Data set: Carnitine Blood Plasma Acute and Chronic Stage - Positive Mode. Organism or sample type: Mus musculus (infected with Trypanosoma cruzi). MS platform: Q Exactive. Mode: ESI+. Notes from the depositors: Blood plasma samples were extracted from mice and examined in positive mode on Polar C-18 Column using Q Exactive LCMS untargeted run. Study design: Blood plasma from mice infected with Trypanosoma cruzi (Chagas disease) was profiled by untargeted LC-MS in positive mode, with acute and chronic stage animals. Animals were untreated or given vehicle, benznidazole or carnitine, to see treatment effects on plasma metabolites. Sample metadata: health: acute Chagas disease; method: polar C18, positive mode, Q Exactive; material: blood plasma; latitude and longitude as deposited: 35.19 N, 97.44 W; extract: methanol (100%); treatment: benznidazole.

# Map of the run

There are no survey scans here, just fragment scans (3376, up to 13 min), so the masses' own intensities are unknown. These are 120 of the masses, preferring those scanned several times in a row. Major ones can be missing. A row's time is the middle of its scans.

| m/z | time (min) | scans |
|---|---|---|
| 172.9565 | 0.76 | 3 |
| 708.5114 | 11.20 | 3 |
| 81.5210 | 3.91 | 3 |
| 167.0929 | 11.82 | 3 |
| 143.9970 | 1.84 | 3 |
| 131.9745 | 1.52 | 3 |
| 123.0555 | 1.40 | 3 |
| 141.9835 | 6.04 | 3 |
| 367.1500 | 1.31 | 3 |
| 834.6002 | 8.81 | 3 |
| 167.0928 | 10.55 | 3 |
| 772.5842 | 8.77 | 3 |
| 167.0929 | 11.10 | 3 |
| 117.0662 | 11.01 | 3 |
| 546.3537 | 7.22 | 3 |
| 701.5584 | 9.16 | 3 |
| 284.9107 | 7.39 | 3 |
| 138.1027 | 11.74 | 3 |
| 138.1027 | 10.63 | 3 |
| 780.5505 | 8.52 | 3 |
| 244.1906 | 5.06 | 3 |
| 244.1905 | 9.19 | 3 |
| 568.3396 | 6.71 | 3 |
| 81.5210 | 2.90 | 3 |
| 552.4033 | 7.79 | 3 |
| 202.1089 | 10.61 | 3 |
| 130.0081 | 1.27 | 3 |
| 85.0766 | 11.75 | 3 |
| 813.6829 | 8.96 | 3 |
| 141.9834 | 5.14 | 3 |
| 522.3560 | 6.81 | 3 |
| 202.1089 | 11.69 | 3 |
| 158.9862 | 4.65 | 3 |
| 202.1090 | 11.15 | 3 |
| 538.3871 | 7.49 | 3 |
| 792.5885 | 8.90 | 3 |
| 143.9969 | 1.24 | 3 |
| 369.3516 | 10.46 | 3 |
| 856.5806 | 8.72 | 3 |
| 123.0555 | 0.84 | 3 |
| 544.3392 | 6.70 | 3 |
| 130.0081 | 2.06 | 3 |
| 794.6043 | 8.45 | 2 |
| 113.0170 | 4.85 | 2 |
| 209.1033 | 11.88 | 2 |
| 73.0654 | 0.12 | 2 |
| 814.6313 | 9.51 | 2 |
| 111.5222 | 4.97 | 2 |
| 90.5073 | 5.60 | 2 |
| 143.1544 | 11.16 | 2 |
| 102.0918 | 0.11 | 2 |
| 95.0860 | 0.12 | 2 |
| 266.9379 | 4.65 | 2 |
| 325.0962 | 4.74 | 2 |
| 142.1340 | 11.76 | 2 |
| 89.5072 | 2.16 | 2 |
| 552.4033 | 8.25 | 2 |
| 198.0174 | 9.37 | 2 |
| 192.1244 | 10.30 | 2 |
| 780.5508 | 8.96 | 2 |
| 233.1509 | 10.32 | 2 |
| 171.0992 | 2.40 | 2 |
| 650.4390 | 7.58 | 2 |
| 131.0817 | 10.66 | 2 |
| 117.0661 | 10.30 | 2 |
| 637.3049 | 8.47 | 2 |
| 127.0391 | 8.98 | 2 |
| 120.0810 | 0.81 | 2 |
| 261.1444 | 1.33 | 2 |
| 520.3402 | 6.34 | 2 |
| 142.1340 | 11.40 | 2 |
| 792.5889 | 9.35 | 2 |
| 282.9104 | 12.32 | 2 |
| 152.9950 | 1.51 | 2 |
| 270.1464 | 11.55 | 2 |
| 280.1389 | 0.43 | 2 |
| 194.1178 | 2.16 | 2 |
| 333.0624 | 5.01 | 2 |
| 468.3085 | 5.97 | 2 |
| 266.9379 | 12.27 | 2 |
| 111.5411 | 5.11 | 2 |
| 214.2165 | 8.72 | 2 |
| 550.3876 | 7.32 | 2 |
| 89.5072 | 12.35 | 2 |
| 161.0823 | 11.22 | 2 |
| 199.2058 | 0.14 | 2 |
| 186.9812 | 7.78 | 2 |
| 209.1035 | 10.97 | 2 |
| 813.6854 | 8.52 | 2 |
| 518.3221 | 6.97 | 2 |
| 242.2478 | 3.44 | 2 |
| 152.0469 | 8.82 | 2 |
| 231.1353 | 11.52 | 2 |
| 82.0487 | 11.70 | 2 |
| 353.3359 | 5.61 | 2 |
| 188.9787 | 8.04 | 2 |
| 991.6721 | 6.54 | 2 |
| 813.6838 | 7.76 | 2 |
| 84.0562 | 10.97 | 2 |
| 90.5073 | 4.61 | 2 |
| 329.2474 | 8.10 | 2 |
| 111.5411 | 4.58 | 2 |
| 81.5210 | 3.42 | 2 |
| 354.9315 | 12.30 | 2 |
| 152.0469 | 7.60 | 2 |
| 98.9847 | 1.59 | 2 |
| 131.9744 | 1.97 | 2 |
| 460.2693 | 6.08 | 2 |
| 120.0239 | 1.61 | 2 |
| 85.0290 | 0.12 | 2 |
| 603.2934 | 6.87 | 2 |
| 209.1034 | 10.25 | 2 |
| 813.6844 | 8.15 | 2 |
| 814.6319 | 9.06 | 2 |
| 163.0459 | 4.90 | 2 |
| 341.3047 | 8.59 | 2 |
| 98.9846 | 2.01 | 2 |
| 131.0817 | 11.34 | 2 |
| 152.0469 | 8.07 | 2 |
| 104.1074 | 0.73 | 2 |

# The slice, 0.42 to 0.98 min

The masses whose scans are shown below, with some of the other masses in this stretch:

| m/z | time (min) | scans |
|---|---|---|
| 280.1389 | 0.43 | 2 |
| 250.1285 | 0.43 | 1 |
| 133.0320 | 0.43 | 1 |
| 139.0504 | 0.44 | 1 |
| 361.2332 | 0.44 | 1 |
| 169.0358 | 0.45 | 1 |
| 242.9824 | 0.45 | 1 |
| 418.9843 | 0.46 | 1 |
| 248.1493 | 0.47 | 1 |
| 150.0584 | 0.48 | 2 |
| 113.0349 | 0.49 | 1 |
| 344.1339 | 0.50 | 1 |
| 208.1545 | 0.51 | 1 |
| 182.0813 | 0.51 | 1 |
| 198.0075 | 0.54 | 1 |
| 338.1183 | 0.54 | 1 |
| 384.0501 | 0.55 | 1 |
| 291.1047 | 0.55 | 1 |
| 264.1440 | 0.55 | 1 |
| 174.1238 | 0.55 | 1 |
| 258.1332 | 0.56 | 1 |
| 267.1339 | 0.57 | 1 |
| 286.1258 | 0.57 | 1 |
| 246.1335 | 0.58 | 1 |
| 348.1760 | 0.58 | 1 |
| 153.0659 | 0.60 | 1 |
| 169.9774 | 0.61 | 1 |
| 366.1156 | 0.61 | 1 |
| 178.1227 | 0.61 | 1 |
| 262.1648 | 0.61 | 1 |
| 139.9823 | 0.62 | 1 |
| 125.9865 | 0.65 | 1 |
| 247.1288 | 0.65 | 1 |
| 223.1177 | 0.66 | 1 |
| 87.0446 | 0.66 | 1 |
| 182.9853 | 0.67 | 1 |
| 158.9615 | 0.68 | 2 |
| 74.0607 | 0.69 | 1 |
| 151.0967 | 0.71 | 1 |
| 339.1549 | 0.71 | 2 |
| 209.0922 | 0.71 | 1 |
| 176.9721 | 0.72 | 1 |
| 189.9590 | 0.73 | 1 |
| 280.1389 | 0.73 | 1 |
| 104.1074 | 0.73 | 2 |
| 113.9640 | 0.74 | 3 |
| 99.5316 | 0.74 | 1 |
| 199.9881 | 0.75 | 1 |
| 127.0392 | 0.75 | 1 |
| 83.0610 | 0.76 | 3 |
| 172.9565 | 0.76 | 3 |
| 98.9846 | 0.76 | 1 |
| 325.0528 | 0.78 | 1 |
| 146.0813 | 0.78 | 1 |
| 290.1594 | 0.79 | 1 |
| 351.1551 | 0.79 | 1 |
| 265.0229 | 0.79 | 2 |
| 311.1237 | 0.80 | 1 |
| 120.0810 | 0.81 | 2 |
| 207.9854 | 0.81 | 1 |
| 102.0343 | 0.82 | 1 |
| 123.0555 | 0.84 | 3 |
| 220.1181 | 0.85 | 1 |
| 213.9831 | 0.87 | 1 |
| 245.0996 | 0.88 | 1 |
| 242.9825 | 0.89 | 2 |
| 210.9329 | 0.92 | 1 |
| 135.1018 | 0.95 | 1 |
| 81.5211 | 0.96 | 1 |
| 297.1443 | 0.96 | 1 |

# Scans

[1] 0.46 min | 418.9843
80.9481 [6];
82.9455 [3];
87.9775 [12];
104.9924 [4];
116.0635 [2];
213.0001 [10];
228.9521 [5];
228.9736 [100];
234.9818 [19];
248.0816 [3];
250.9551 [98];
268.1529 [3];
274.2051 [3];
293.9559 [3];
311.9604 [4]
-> Reads as inorganic or metal-containing ion.

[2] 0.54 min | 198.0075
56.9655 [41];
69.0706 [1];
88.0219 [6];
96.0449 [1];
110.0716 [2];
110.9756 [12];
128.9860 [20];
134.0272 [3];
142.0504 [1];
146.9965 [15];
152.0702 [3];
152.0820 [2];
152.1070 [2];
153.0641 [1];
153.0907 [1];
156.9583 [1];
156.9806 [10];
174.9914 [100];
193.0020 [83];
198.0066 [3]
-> Probably not a sample metabolite as such: calcium adduct ion, CaC6H8NO4+.

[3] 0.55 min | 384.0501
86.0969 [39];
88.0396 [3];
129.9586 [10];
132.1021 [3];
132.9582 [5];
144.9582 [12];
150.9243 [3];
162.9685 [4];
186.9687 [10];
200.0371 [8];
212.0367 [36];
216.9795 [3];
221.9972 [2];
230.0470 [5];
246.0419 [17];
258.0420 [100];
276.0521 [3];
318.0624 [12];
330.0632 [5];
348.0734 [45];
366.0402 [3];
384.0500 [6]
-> Probably not a sample metabolite as such: iron adduct ion, FeC13H18N3O7+.

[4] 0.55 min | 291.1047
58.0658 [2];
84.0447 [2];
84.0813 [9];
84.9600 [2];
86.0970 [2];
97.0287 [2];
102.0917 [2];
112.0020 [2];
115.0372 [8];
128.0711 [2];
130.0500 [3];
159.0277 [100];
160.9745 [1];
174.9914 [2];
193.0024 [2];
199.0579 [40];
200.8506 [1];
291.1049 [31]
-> Best ion formula, uncertain: C10H20NaO8+. Another ion of the same compound would help confirm this.
Annotated peaks: 115.0372 = C3H8NaO3+; 159.0277 = C4H8NaO5+; 199.0579 = C7H12NaO5+ (loss of C3H8O3); 291.1049 = precursor

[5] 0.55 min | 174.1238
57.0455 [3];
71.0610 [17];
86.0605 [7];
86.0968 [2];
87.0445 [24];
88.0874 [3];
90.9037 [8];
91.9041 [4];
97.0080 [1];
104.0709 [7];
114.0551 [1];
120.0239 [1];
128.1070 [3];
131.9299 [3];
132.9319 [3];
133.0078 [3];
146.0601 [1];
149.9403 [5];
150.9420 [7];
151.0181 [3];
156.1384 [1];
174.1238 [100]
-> C7H16N3O2+; most likely C7H15N3O2 as [M+H]+. No structure assigned. Likely class: Carboxylic acids and derivatives.
Structure candidates for C7H15N3O2 [M+H]+, most likely first: 4-[[amino(dimethylamino)methylidene]amino]butanoic acid, CN(C)C(N)=NCCCC(=O)O, p=0.16; CN=C(NC)NCCCC(=O)O (in silico), p=0.14; other, p=0.70
Annotated peaks: 57.0455 = C2H5N2+; 71.0610 = C3H7N2+; 86.0605 = C4H8NO+ (loss of C3H8N2O); 86.0968 = C5H12N+ (loss of C2H4N2O2); 87.0445 = C4H7O2+ (loss of C3H9N3); 88.0874 = C3H10N3+ (loss of C4H6O2); 104.0709 = C4H10NO2+ (loss of C3H6N2); 114.0551 = C5H8NO2+ (loss of C2H8N2); 174.1238 = precursor

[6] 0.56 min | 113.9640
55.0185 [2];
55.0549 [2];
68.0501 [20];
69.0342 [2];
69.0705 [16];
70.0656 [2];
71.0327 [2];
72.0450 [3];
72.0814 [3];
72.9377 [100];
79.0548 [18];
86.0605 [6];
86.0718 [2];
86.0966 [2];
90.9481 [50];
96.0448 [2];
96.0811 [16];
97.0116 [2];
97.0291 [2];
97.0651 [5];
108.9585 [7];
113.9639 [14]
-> Probably not a sample metabolite as such: iron adduct ion, FeC2H4NO+.

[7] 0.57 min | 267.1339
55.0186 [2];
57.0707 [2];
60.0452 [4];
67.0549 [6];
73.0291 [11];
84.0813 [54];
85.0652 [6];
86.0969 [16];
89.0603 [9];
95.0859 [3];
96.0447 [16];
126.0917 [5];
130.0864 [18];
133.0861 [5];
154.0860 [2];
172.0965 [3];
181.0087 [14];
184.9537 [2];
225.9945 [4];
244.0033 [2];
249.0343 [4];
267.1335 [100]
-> C13H19N2O4+; most likely C13H19N2O4 as [M]+. No structure assigned.
Structure candidates for C13H19N2O4 [M]+, most likely first: CC(=O)NC(CCCC[n+]1cccc(O)c1)C(=O)O (in silico), p=0.23; other, p=0.77
Annotated peaks: 60.0452 = C2H6NO+; 67.0549 = C5H7+; 73.0291 = C3H5O2+; 84.0813 = C5H10N+; 85.0652 = C5H9O+; 86.0969 = C5H12N+; 89.0603 = C4H9O2+; 95.0859 = C7H11+; 96.0447 = C5H6NO+; 126.0917 = C7H12NO+; 130.0864 = C6H12NO2+; 133.0861 = C6H13O3+; 172.0965 = C8H14NO3+ (loss of C5H5NO); 267.1335 = precursor

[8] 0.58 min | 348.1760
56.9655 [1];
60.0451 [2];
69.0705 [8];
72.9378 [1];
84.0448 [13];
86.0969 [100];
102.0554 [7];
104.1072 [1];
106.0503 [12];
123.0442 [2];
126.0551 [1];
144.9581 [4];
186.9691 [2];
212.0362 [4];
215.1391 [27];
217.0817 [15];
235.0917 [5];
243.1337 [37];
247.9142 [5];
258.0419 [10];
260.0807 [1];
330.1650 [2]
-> Tentatively Ile-Glu-Ser, CCC(C)C(N)C(=O)NC(CCC(=O)O)C(=O)NC(CO)C(=O)O or a related isomer (C14H25N3O7, [M+H]+).
Annotated peaks: 69.0705 = C5H9+; 84.0448 = C4H6NO+; 86.0969 = C5H12N+; 102.0554 = C4H8NO2+; 106.0503 = C3H8NO3+; 215.1391 = C10H19N2O3+; 217.0817 = C8H13N2O5+; 243.1337 = C11H19N2O4+

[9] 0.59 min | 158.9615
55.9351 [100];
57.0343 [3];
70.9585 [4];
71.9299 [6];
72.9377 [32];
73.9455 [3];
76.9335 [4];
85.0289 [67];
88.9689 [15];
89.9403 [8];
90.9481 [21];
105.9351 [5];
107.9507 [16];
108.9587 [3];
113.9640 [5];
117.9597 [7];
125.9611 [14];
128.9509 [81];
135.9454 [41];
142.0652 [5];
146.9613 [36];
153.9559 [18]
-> Reads as salt cluster ion.

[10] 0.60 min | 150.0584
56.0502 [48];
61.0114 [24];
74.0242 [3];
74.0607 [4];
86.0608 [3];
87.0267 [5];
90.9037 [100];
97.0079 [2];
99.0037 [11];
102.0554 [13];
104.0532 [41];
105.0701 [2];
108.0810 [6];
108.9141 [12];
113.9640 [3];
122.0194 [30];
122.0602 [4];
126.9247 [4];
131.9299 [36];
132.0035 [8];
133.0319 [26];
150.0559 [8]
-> Likely Methionine, CSCCC(N)C(=O)O (C5H11NO2S, [M+H]+).

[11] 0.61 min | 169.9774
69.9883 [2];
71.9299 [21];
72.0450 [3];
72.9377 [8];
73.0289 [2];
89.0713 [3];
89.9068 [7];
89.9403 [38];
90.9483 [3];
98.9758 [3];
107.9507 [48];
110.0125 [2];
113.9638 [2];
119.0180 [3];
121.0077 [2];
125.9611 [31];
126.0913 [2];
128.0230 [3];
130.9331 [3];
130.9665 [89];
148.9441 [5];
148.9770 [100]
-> Reads as inorganic or metal-containing ion.

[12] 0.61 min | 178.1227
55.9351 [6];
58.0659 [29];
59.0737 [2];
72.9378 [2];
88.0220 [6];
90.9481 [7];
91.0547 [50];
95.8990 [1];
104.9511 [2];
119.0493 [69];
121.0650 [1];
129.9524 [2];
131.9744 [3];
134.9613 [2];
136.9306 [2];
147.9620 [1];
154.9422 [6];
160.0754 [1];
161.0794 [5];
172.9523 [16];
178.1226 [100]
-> C11H16NO+; most likely C11H15NO as [M+H]+. No structure assigned. This scan alone may not settle the call.
Annotated peaks: 58.0659 = C3H8N+; 91.0547 = C7H7+ (loss of C4H9NO); 119.0493 = C8H7O+ (loss of C3H9N); 178.1226 = precursor

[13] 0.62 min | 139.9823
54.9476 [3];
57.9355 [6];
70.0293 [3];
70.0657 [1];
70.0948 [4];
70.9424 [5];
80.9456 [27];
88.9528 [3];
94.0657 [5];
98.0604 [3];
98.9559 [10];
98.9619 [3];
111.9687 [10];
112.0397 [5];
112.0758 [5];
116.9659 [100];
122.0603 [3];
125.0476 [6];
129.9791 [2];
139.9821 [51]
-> Reads as inorganic or metal-containing ion.

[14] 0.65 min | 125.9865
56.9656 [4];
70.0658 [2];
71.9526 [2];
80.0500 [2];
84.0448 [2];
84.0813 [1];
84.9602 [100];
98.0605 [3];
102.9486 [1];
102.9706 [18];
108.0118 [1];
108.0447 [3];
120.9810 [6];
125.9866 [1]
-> Probably not a sample metabolite as such: calcium adduct ion, CaC3H4NO2+.

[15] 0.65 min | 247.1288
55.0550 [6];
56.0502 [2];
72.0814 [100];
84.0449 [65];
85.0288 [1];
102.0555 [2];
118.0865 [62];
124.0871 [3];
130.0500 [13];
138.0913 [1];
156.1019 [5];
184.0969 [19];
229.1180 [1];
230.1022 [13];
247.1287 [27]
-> Likely gamma-glutamylvaline, CC(C)C(NC(=O)CCC(N)C(=O)O)C(=O)O (C10H18N2O5, [M+H]+). Likely class: Carboxylic acids and derivatives.
Structure candidates for C10H18N2O5 [M+H]+, most likely first: gamma-glutamylvaline, CC(C)C(NC(=O)CCC(N)C(=O)O)C(=O)O, p=0.71; 2-amino-5-[[(1S)-1-carboxybutyl]amino]-5-oxopentanoic acid, CCCC(NC(=O)CCC(N)C(=O)O)C(=O)O, p=0.04; other, p=0.25
Annotated peaks: 55.0550 = C4H7+; 72.0814 = C4H10N+ valine immonium; 84.0449 = C4H6NO+; 118.0865 = C5H12NO2+ (piece *NC(C(=O)O)C(C)C); 130.0500 = C5H8NO3+ (piece *C(=O)CCC(N)C(=O)O); 156.1019 = C8H14NO2+ (loss of C2H5NO3); 184.0969 = C9H14NO3+ (loss of CH5NO2); 230.1022 = C10H16NO5+ (loss of NH3); 247.1287 = precursor

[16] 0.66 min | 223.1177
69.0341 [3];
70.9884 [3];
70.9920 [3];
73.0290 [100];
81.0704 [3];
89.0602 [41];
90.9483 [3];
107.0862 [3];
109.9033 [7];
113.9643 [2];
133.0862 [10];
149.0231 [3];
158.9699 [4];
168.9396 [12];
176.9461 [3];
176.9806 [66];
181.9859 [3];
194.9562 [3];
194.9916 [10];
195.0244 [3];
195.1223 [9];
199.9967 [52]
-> Likely 2-[2-[2-(2-hydroxyethoxy)ethoxy]ethoxy]ethyl formate, O=COCCOCCOCCOCCO (C9H18O6, [M+H]+).
Structure candidates for C9H18O6 [M+H]+, most likely first: 2-[2-[2-(2-hydroxyethoxy)ethoxy]ethoxy]ethyl formate, O=COCCOCCOCCOCCO, p=0.71; other, p=0.29
Annotated peaks: 73.0290 = C3H5O2+; 89.0602 = C4H9O2+ (piece *CCOCCO); 133.0862 = C6H13O3+ (piece *CCOCCOCCO)

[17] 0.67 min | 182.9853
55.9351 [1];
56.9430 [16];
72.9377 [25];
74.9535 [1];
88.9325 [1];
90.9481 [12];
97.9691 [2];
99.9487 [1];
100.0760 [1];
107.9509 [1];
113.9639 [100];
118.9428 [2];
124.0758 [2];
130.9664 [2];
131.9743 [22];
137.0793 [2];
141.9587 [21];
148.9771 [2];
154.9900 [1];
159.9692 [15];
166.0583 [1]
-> Reads as inorganic or metal-containing ion.

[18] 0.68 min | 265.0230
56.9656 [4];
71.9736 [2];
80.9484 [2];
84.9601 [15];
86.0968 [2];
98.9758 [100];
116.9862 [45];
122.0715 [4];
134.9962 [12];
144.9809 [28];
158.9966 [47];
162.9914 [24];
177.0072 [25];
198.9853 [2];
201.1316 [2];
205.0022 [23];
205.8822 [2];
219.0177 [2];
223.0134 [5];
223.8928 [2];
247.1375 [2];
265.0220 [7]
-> Probably not a sample metabolite as such: calcium adduct ion, CaC7H13O8+.

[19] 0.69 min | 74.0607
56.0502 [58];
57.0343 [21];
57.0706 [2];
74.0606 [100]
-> Best ion formula, uncertain: C3H8NO+.
Structure candidates for C3H7NO [M+H]+, most likely first: 2-aminoprop-2-en-1-ol, C=C(N)CO, p=0.15; N-Methylacetamide, CNC(C)=O, p=0.11; Propanamide, CCC(N)=O, p=0.09; 3-aminoprop-2-en-1-ol, NC=CCO, p=0.08; Aminoacetone, CC(=O)CN, p=0.07; other, p=0.50
Annotated peaks: 56.0502 = C3H6N+ (loss of H2O); 57.0343 = C3H5O+ (loss of NH3); 74.0606 = precursor

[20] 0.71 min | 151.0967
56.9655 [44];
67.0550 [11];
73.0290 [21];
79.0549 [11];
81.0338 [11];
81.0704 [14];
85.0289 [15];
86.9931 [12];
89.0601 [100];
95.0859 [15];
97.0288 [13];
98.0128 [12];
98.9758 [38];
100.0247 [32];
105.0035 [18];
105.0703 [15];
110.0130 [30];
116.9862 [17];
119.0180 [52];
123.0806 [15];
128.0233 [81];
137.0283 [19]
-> Likely Triethylene glycol, OCCOCCOCCO (C6H14O4, [M+H]+). Some main peaks are unassigned, so the spectrum may be mixed.

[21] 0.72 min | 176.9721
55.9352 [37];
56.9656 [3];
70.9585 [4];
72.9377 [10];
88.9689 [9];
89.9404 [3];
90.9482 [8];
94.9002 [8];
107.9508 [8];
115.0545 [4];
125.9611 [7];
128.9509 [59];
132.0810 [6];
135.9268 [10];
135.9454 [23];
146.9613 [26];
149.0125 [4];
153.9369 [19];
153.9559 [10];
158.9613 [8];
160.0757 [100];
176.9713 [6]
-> Probably not a sample metabolite as such: iron adduct ion, FeC3H7NO4+.

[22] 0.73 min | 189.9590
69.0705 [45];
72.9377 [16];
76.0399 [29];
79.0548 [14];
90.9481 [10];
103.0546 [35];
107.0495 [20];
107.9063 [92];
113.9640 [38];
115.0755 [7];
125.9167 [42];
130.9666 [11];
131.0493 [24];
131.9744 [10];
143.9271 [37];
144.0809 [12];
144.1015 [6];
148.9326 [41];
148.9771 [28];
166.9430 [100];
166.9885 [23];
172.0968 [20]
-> Reads as inorganic or metal-containing ion.

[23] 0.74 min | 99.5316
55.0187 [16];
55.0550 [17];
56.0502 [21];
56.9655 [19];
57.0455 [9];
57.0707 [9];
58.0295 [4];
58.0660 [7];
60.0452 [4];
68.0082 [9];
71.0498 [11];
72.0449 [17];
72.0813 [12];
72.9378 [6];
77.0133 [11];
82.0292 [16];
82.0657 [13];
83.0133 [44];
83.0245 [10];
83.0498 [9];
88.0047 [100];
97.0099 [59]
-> Unassigned.

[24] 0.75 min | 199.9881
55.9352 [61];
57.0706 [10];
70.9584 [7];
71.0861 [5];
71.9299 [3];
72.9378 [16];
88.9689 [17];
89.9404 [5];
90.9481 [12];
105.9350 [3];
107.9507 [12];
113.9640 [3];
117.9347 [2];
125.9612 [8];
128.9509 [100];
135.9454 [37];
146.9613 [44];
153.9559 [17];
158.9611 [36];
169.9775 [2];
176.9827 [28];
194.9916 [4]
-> Reads as inorganic or metal-containing ion.

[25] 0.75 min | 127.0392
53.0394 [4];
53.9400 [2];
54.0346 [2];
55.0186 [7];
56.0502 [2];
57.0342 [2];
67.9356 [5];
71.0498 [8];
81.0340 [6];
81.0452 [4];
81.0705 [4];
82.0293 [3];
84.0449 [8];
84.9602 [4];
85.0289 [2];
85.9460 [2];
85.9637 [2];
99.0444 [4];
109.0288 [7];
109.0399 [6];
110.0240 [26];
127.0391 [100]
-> Composition C6H7O3+; not identified further.

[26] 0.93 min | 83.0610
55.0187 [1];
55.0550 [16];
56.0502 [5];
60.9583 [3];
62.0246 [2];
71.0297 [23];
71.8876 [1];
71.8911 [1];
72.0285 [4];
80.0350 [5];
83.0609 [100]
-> C4H7N2+; most likely C4H6N2 as [M+H]+. No structure assigned.

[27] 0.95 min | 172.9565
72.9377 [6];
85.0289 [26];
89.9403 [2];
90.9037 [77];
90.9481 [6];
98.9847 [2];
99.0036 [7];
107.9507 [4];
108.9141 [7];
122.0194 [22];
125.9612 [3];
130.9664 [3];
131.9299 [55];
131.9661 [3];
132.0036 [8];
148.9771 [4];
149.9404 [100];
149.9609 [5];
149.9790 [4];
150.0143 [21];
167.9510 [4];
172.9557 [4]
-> Reads as inorganic or metal-containing ion.

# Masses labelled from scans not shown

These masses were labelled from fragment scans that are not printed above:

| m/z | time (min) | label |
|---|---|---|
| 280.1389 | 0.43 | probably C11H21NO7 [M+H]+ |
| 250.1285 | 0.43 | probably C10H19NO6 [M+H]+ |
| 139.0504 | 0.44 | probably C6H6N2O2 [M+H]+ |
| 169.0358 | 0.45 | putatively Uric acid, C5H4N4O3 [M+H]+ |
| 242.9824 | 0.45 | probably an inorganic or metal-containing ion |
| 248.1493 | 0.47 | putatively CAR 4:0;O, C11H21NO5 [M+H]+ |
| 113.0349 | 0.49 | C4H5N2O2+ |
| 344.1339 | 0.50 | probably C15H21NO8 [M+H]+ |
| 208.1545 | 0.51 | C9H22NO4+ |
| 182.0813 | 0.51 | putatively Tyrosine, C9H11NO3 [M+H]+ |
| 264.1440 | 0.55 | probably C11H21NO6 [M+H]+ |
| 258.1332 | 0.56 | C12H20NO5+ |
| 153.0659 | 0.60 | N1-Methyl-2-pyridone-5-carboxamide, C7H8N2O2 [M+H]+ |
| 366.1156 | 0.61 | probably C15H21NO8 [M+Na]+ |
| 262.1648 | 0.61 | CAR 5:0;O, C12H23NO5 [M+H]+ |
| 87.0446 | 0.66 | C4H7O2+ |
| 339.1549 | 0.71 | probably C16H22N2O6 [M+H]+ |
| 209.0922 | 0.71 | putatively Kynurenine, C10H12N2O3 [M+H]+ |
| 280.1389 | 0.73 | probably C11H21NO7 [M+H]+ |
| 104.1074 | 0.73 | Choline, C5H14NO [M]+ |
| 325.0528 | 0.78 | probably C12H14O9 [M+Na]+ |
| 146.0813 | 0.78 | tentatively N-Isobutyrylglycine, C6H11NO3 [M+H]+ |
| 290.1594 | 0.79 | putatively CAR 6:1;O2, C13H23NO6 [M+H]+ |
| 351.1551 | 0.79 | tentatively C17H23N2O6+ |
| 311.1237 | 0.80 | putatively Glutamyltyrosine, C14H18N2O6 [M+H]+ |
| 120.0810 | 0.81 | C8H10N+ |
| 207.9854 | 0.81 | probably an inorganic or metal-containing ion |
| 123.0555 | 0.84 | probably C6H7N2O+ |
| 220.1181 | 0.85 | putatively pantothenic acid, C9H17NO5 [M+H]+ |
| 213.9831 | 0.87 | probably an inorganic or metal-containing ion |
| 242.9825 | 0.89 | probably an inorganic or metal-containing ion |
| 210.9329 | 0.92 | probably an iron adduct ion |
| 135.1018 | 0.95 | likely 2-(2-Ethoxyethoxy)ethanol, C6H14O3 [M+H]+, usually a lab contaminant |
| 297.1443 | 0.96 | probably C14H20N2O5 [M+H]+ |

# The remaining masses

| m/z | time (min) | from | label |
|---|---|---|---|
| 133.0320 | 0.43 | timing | probably [M+H-NH3]+ of the molecule that gives 150.0584 (likely Methionine) |
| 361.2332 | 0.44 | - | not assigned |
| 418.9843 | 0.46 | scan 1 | probably an inorganic or metal-containing ion |
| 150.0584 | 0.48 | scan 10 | likely Methionine, C5H11NO2S [M+H]+ |
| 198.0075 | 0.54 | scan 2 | probably a calcium adduct ion |
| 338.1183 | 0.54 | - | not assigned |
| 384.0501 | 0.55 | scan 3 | probably an iron adduct ion |
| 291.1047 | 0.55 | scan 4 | tentatively C10H20NaO8+ |
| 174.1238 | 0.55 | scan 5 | probably C7H15N3O2 [M+H]+ |
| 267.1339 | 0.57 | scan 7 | probably C13H19N2O4 [M]+ |
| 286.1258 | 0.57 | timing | probably [M+Na]+ of the molecule that gives 264.1440 (C11H21NO6) |
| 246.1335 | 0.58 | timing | probably [M+H-H2O]+ of the molecule that gives 264.1440 (C11H21NO6) |
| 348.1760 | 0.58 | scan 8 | tentatively Ile-Glu-Ser or an isomer, C14H25N3O7 [M+H]+ |
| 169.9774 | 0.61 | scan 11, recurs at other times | probably an inorganic or metal-containing ion (perhaps background, or a peak's tail) |
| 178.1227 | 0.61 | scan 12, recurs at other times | probably C11H15NO [M+H]+ (perhaps background, or a peak's tail) |
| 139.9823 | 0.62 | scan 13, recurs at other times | probably an inorganic or metal-containing ion (perhaps background, or a peak's tail) |
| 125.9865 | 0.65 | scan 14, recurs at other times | probably a calcium adduct ion (perhaps background, or a peak's tail) |
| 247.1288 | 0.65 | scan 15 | likely gamma-glutamylvaline, C10H18N2O5 [M+H]+ |
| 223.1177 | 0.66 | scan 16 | likely 2-[2-[2-(2-hydroxyethoxy)ethoxy]ethoxy]ethyl formate, C9H18O6 [M+H]+, usually a lab contaminant |
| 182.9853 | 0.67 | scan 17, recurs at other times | probably an inorganic or metal-containing ion (perhaps background, or a peak's tail) |
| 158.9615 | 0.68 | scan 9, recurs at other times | probably a salt cluster ion (perhaps background, or a peak's tail) |
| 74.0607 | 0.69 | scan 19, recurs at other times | tentatively C3H8NO+ (perhaps background, or a peak's tail) |
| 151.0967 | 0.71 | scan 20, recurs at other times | likely Triethylene glycol, C6H14O4 [M+H]+ (the spectrum may be mixed), usually a lab contaminant (perhaps background, or a peak's tail) |
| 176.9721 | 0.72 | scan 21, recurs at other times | probably an iron adduct ion (perhaps background, or a peak's tail) |
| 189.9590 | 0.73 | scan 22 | probably an inorganic or metal-containing ion |
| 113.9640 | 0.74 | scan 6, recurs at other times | probably an iron adduct ion (perhaps background, or a peak's tail) |
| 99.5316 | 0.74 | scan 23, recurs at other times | not assigned (perhaps background, or a peak's tail) |
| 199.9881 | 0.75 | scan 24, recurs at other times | probably an inorganic or metal-containing ion (perhaps background, or a peak's tail) |
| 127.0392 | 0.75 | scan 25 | probably C6H7O3+ |
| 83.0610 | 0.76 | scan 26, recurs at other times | probably C4H6N2 [M+H]+ (perhaps background, or a peak's tail) |
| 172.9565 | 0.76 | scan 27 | probably an inorganic or metal-containing ion |
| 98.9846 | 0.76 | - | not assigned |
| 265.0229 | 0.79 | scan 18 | probably a calcium adduct ion |
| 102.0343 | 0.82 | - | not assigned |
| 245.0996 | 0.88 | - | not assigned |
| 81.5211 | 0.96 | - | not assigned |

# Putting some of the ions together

- At 0.48 min, 2 masses probably come from one molecule, likely Methionine (C5H11NO2S): 150.0584 [M+H]+ and 133.0320 [M+H-NH3]+.
- At 0.55 min, 3 masses probably come from one molecule, C11H21NO6: 264.1440 [M+H]+, 286.1258 [M+Na]+ and 246.1335 [M+H-H2O]+.